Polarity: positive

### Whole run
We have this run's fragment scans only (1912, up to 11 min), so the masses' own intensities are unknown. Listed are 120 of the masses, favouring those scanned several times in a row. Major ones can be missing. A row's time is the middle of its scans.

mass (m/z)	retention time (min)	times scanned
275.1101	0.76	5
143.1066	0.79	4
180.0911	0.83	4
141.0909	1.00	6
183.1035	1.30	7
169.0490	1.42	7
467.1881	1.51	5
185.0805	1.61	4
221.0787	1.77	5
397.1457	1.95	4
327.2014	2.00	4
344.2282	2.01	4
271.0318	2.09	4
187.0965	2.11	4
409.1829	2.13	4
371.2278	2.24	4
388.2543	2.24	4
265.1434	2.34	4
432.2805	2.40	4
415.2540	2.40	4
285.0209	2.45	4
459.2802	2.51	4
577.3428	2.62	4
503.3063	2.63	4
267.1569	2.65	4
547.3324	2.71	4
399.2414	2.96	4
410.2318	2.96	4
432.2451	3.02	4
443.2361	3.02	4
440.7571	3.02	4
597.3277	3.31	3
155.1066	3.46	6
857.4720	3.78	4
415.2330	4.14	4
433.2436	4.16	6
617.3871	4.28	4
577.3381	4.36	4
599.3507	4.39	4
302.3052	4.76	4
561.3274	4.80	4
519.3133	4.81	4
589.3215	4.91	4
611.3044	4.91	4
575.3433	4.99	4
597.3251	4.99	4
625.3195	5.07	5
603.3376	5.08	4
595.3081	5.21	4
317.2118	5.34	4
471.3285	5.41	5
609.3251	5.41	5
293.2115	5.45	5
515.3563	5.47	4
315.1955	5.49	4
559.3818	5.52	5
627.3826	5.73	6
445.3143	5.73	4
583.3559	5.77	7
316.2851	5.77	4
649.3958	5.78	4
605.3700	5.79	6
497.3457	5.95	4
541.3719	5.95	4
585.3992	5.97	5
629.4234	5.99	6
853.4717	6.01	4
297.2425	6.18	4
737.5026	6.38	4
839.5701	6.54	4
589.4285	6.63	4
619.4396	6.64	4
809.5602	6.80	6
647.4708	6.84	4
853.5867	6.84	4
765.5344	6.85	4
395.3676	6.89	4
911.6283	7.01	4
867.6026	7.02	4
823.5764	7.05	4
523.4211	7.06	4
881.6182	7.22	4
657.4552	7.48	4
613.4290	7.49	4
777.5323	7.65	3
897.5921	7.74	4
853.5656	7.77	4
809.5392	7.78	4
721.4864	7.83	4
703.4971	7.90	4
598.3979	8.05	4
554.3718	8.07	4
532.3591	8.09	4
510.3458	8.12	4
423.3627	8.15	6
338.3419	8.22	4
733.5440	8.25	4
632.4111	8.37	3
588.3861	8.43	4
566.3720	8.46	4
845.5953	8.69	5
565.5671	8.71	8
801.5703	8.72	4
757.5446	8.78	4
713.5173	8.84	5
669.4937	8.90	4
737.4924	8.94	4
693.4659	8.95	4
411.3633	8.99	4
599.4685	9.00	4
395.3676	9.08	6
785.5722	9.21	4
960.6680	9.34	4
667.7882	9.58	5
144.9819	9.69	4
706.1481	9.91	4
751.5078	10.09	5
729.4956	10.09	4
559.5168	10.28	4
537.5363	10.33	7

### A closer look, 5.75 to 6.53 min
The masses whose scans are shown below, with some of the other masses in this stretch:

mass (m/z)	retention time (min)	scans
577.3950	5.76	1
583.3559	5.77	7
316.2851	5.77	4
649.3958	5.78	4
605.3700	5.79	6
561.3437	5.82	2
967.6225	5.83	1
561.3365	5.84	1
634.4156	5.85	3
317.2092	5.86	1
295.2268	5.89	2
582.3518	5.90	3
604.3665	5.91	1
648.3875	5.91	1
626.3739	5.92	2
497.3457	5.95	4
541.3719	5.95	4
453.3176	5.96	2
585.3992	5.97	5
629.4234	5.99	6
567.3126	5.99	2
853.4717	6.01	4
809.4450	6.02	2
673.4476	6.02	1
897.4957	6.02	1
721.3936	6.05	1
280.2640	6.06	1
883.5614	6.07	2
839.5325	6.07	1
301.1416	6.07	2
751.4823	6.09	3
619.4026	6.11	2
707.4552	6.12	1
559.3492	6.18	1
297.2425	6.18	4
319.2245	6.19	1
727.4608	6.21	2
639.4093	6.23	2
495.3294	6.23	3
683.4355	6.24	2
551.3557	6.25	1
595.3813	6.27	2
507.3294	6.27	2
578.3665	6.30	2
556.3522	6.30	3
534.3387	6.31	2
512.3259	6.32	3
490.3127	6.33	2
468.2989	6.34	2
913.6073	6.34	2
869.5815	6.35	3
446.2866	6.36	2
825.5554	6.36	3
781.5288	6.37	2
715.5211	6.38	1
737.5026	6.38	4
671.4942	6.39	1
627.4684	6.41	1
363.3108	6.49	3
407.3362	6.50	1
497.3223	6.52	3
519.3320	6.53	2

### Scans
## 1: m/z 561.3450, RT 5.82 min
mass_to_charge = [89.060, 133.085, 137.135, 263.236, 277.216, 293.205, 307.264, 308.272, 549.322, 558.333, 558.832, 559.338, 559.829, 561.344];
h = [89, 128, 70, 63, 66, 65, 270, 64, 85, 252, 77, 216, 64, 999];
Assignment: Best ion formula, uncertain: C32H49O8+. A better scan would help confirm this.

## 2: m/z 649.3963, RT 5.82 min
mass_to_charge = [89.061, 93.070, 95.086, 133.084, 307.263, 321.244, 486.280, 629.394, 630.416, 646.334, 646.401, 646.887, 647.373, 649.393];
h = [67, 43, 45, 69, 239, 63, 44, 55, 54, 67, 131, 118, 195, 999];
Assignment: Fragments with one fitting formula: 95.086 C7H11+, 93.070 C7H9+. No formula scored well. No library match.

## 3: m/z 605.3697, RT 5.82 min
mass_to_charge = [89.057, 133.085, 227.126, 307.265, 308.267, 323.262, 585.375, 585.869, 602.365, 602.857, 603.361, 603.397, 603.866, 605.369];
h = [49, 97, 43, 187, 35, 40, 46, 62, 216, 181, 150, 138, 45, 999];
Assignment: Best ion formula, uncertain: C34H53O9+. A better scan would help confirm this.

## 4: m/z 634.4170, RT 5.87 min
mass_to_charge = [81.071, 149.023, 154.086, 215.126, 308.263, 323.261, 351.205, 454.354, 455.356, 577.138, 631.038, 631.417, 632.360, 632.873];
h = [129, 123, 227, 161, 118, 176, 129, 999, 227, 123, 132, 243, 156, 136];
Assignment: Mass differences fit C6H12O6 to 454.354. Fragments with one fitting formula: 154.086 C8H12NO2+. No formula scored well. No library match.

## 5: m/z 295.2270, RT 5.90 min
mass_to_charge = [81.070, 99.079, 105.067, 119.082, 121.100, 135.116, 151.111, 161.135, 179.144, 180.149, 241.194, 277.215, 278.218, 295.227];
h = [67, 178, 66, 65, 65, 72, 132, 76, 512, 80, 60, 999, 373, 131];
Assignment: A weak lead: FA 18:3;O, C18H30O3, [M+H]+. A better scan would help confirm this. (p = 0.54).
Assigned peaks: 295.227 C18H31O3+ precursor; 277.215 C18H29O2+ (H2O lost); 241.194 C18H25+ (3 H2O lost); 151.111 C10H15O+; 135.116 C10H15+; 121.100 C9H13+; 81.070 C6H9+

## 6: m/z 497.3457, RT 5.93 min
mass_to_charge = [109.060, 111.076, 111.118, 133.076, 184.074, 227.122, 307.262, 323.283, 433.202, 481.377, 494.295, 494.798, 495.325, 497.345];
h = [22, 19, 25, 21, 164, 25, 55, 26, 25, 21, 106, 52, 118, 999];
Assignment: Fragments with one fitting formula: 133.076 C8H9N2+. No formula scored well. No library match.

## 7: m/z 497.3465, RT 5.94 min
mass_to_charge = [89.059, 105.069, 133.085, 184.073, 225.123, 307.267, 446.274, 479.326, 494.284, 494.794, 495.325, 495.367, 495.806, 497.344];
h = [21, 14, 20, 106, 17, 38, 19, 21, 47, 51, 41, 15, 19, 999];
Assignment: Fragments with one fitting formula: 89.059 C4H9O2+. No formula scored well. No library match.

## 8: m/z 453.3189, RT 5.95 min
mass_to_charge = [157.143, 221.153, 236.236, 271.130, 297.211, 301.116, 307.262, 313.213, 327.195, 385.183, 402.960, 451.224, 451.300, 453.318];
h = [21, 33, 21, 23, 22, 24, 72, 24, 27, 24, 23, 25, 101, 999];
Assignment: Best ion formula, uncertain: C24H46NaO6+. A better scan would help confirm this.

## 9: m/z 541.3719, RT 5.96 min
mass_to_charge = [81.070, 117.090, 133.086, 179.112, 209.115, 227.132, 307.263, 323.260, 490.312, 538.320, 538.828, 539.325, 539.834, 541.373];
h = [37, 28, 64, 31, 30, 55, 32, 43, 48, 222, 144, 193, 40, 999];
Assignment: Fragments with one fitting formula: 133.086 C6H13O3+, 81.070 C6H9+. No formula scored well. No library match.

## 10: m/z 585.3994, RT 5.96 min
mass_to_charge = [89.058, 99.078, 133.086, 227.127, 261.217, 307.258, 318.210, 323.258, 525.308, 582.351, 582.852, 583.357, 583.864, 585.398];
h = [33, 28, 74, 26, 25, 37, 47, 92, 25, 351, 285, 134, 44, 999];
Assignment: Fragments with one fitting formula: 133.086 C6H13O3+. No formula scored well. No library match.

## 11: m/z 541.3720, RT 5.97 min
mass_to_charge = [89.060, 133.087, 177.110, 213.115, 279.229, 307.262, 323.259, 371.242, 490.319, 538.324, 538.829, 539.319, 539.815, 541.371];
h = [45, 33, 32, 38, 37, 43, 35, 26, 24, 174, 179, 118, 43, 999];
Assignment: Best ion formula, uncertain: C28H54NaO8+. The call may need more than this one scan.

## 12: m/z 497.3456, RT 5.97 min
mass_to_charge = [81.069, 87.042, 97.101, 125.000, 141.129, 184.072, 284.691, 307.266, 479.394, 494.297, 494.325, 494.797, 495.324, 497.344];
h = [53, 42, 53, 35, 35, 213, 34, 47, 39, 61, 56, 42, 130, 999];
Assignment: Fragments with one fitting formula: 97.101 C7H13+, 81.069 C6H9+. No formula scored well. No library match.

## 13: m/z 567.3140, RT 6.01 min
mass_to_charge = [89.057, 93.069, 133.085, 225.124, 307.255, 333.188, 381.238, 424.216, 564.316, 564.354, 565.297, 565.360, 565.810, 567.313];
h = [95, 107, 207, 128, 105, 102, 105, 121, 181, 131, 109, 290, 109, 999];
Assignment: Ion formula C28H48NaO10+; adduct and structure open. Another ion of the same compound would help confirm this.

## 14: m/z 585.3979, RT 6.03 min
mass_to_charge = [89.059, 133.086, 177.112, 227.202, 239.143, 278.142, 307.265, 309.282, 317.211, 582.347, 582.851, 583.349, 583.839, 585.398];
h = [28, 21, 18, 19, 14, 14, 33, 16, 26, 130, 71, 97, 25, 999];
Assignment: Fragments with one fitting formula: 133.086 C6H13O3+, 89.059 C4H9O2+. No formula scored well. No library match.

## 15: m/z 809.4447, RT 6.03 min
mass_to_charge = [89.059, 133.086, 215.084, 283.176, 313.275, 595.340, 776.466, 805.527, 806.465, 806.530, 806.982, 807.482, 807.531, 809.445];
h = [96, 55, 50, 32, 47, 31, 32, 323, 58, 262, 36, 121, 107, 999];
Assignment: Fragments with one fitting formula: 133.086 C6H13O3+, 89.059 C4H9O2+. No formula scored well. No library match.

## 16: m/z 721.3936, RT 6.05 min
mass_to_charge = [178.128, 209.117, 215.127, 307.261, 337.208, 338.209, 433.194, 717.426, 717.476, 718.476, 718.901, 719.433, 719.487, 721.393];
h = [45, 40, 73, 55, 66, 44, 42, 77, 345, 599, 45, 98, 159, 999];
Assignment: No formula scored well. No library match.

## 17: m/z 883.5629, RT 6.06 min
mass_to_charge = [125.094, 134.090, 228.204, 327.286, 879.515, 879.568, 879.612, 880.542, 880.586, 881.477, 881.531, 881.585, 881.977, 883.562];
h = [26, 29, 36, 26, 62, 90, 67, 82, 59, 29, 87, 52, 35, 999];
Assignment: Best ion formula, uncertain: C42H84NaO17+. Another ion of the same compound would help confirm this.

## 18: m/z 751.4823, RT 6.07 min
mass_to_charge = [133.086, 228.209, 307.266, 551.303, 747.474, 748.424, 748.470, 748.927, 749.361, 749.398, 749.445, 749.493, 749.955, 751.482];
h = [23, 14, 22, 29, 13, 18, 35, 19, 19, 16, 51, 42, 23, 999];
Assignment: Best ion formula, uncertain: C36H72NaO14+. A better scan would help confirm this.

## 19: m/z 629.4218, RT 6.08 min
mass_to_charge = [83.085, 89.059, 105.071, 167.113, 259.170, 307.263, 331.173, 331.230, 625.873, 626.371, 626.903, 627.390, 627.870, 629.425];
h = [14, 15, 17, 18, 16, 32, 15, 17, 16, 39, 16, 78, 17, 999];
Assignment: Fragments with one fitting formula: 83.085 C6H11+. No formula scored well. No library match.

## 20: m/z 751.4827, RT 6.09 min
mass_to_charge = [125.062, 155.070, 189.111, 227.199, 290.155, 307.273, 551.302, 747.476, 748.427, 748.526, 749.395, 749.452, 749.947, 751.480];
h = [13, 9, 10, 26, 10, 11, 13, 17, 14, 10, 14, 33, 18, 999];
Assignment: Best ion formula, uncertain: C36H72NaO14+. A better scan would help confirm this.

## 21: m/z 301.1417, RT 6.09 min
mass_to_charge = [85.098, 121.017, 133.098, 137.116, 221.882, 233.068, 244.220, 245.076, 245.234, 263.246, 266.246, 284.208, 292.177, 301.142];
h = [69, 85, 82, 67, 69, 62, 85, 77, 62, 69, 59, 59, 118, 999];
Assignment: Best ion formula, uncertain: C16H22NaO4+. A better scan would help confirm this.

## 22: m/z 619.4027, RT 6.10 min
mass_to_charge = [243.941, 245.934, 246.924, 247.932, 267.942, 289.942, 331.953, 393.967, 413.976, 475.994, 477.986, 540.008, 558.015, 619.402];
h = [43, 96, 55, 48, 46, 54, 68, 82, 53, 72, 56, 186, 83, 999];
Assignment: Best ion formula, uncertain: C30H60NaO11+. A better scan would help confirm this.

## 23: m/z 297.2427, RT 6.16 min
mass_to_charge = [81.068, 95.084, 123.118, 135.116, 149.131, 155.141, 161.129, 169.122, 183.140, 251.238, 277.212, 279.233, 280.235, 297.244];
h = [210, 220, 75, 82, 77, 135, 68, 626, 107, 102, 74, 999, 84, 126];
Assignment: Ion formula C18H33O3+; adduct and structure open. A better scan would help confirm this.

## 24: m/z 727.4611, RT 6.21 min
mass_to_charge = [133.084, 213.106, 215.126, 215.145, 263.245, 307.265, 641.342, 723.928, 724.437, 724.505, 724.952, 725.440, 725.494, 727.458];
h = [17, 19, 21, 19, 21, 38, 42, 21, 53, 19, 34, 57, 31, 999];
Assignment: Best ion formula, uncertain: C39H67O12+. A better scan would help confirm this.

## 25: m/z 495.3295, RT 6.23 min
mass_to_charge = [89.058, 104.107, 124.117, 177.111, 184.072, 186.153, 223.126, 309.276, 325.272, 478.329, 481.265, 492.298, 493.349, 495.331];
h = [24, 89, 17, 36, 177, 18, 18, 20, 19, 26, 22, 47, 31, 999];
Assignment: Fragments with one fitting formula: 104.107 C5H14NO+. No formula scored well. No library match.

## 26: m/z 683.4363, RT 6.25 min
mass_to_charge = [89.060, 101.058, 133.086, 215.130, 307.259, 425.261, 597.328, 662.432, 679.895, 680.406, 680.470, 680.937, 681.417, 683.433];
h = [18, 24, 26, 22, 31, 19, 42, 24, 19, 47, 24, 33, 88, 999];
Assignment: Best ion formula, uncertain: C37H63O11+. A better scan would help confirm this.

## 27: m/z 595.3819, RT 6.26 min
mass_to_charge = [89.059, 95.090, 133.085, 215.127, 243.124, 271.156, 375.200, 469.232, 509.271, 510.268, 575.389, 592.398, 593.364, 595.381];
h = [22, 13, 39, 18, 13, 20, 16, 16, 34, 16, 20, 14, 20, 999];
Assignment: Best ion formula, uncertain: C33H55O9+. A better scan would help confirm this.

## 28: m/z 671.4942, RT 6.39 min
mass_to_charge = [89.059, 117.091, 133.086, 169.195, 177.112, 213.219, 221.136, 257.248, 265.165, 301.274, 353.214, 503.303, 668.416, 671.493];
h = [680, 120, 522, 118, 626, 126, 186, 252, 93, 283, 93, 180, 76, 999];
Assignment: C34H71O12+; most likely C34H70O12 as [M+H]+. No structure assigned. (p = 0.95). Class: Organooxygen compounds.
Structure candidates for C34H70O12 [M+H]+, most likely first: CCCCCCCCCCCCOCCOCCOCCOCCOCCOCCOCCOCCOCCOCCOCCO (45%); something else (55%)
Assigned peaks: 671.493 C34H71O12+ precursor; 503.303 C22H47O12+; 301.274 C18H37O3+; 257.248 C16H33O2+; 177.112 C8H17O4+; 169.195 C12H25+; 133.086 C6H13O3+; 117.091 C6H13O2+; 89.059 C4H9O2+

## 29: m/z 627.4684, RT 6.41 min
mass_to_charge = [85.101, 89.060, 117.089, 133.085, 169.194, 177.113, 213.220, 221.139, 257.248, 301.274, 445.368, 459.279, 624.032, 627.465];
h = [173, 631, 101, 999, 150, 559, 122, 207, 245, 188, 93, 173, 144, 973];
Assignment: C32H67O11+; most likely C32H66O11 as [M+H]+. No structure assigned. (p = 0.96). Class: Organooxygen compounds.
Structure candidates for C32H66O11 [M+H]+, most likely first: CCCCCCCCCCCCOCCOCCOCCOCCOCCOCCOCCOCCOCCOCCO (46%); something else (54%)
Assigned peaks: 627.465 C32H67O11+ precursor; 459.279 C20H43O11+; 301.274 C18H37O3+; 257.248 C16H33O2+; 221.139 C10H21O5+; 213.220 C14H29O+; 169.194 C12H25+; 133.085 C6H13O3+; 89.060 C4H9O2+; 85.101 C6H13+

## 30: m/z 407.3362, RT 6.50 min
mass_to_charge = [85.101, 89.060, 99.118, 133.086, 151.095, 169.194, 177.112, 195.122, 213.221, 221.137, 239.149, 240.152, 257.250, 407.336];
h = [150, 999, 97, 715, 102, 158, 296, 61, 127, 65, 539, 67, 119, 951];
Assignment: Formula C22H46O6, ion [M+H]+. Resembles Laureth-5 (CCCCCCCCCCCCOCCOCCOCCOCCOCCO) but not peak for peak; possibly an isomer. Chain, branch and double-bond positions are not determined. Compound class: Organic oxygen compounds / Organooxygen compounds.
Assigned peaks: 407.336 C22H47O6+ precursor; 239.149 C10H23O6+; 195.122 C8H19O5+; 169.194 C12H25+; 85.101 C6H13+

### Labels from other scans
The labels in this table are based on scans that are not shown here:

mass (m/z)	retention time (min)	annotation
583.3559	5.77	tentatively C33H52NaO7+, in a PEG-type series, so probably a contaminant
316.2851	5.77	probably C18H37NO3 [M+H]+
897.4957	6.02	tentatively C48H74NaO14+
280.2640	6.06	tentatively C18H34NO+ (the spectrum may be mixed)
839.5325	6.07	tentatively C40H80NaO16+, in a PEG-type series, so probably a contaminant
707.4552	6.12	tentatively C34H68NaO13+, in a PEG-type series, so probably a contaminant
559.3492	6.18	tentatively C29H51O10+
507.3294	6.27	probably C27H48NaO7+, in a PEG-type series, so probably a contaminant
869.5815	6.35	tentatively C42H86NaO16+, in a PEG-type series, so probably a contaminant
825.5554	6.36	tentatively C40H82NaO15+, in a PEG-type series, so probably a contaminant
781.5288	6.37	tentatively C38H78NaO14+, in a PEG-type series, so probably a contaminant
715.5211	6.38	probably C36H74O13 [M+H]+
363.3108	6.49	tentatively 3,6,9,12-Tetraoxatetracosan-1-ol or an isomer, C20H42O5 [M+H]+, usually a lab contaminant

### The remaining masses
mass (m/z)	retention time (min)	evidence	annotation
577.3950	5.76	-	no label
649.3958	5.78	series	probably a PEG-type polymer or detergent, in a series with steps of C2H4O
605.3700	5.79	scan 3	tentatively C34H53O9+, in a PEG-type series, so probably a contaminant
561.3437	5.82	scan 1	tentatively C32H49O8+, in a PEG-type series, so probably a contaminant
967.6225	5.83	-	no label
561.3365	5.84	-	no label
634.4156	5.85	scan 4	no label
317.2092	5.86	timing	probably [M+Na]+ of the molecule that gives 295.2268 (tentatively FA 18:3;O)
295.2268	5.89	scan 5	tentatively FA 18:3;O, C18H30O3 [M+H]+
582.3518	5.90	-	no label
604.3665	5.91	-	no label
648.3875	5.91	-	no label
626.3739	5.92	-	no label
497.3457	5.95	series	probably a PEG-type polymer or detergent, in a series with steps of C2H4O
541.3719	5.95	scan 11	tentatively C28H54NaO8+, in a PEG-type series, so probably a contaminant
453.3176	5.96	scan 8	tentatively C24H46NaO6+
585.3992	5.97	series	probably a PEG-type polymer or detergent, in a series with steps of C2H4O
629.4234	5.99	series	probably a PEG-type polymer or detergent, in a series with steps of C2H4O
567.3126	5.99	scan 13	probably C28H48NaO10+
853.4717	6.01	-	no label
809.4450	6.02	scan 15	no label
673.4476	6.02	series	probably a PEG-type polymer or detergent, in a series with steps of C2H4O
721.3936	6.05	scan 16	no label
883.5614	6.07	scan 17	tentatively C42H84NaO17+, in a PEG-type series, so probably a contaminant
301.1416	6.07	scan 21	tentatively C16H22NaO4+
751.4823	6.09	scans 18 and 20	tentatively C36H72NaO14+, in a PEG-type series, so probably a contaminant
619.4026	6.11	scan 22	tentatively C30H60NaO11+
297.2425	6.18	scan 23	probably C18H33O3+
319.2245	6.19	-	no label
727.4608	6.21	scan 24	tentatively C39H67O12+, in a PEG-type series, so probably a contaminant
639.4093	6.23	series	probably a PEG-type polymer or detergent, in a series with steps of C2H4O
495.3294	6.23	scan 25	no label
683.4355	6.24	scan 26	tentatively C37H63O11+, in a PEG-type series, so probably a contaminant
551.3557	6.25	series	probably a PEG-type polymer or detergent, in a series with steps of C2H4O
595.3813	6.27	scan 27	tentatively C33H55O9+, in a PEG-type series, so probably a contaminant
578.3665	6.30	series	probably a PEG-type polymer or detergent, in a series with steps of C2H4O
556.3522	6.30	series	probably a PEG-type polymer or detergent, in a series with steps of C2H4O
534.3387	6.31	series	probably a PEG-type polymer or detergent, in a series with steps of C2H4O
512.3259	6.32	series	probably a PEG-type polymer or detergent, in a series with steps of C2H4O
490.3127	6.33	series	probably a PEG-type polymer or detergent, in a series with steps of C2H4O
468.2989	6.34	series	probably a PEG-type polymer or detergent, in a series with steps of C2H4O
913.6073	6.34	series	probably a PEG-type polymer or detergent, in a series with steps of C2H4O
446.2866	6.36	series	probably a PEG-type polymer or detergent, in a series with steps of C2H4O
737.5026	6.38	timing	probably [M+Na]+ of the molecule that gives 715.5211 (C36H74O13)
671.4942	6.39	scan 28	probably C34H70O12 [M+H]+
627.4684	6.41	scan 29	probably C32H66O11 [M+H]+
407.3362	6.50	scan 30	tentatively Laureth-5 or an isomer, C22H46O6 [M+H]+, usually a lab contaminant
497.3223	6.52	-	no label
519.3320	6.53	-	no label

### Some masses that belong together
- At 5.89 min, 2 masses probably come from one molecule, tentatively FA 18:3;O (C18H30O3): 295.2268 [M+H]+ and 317.2092 [M+Na]+.
- At 6.38 min, 2 masses probably come from one molecule, C36H74O13: 715.5211 [M+H]+ and 737.5026 [M+Na]+.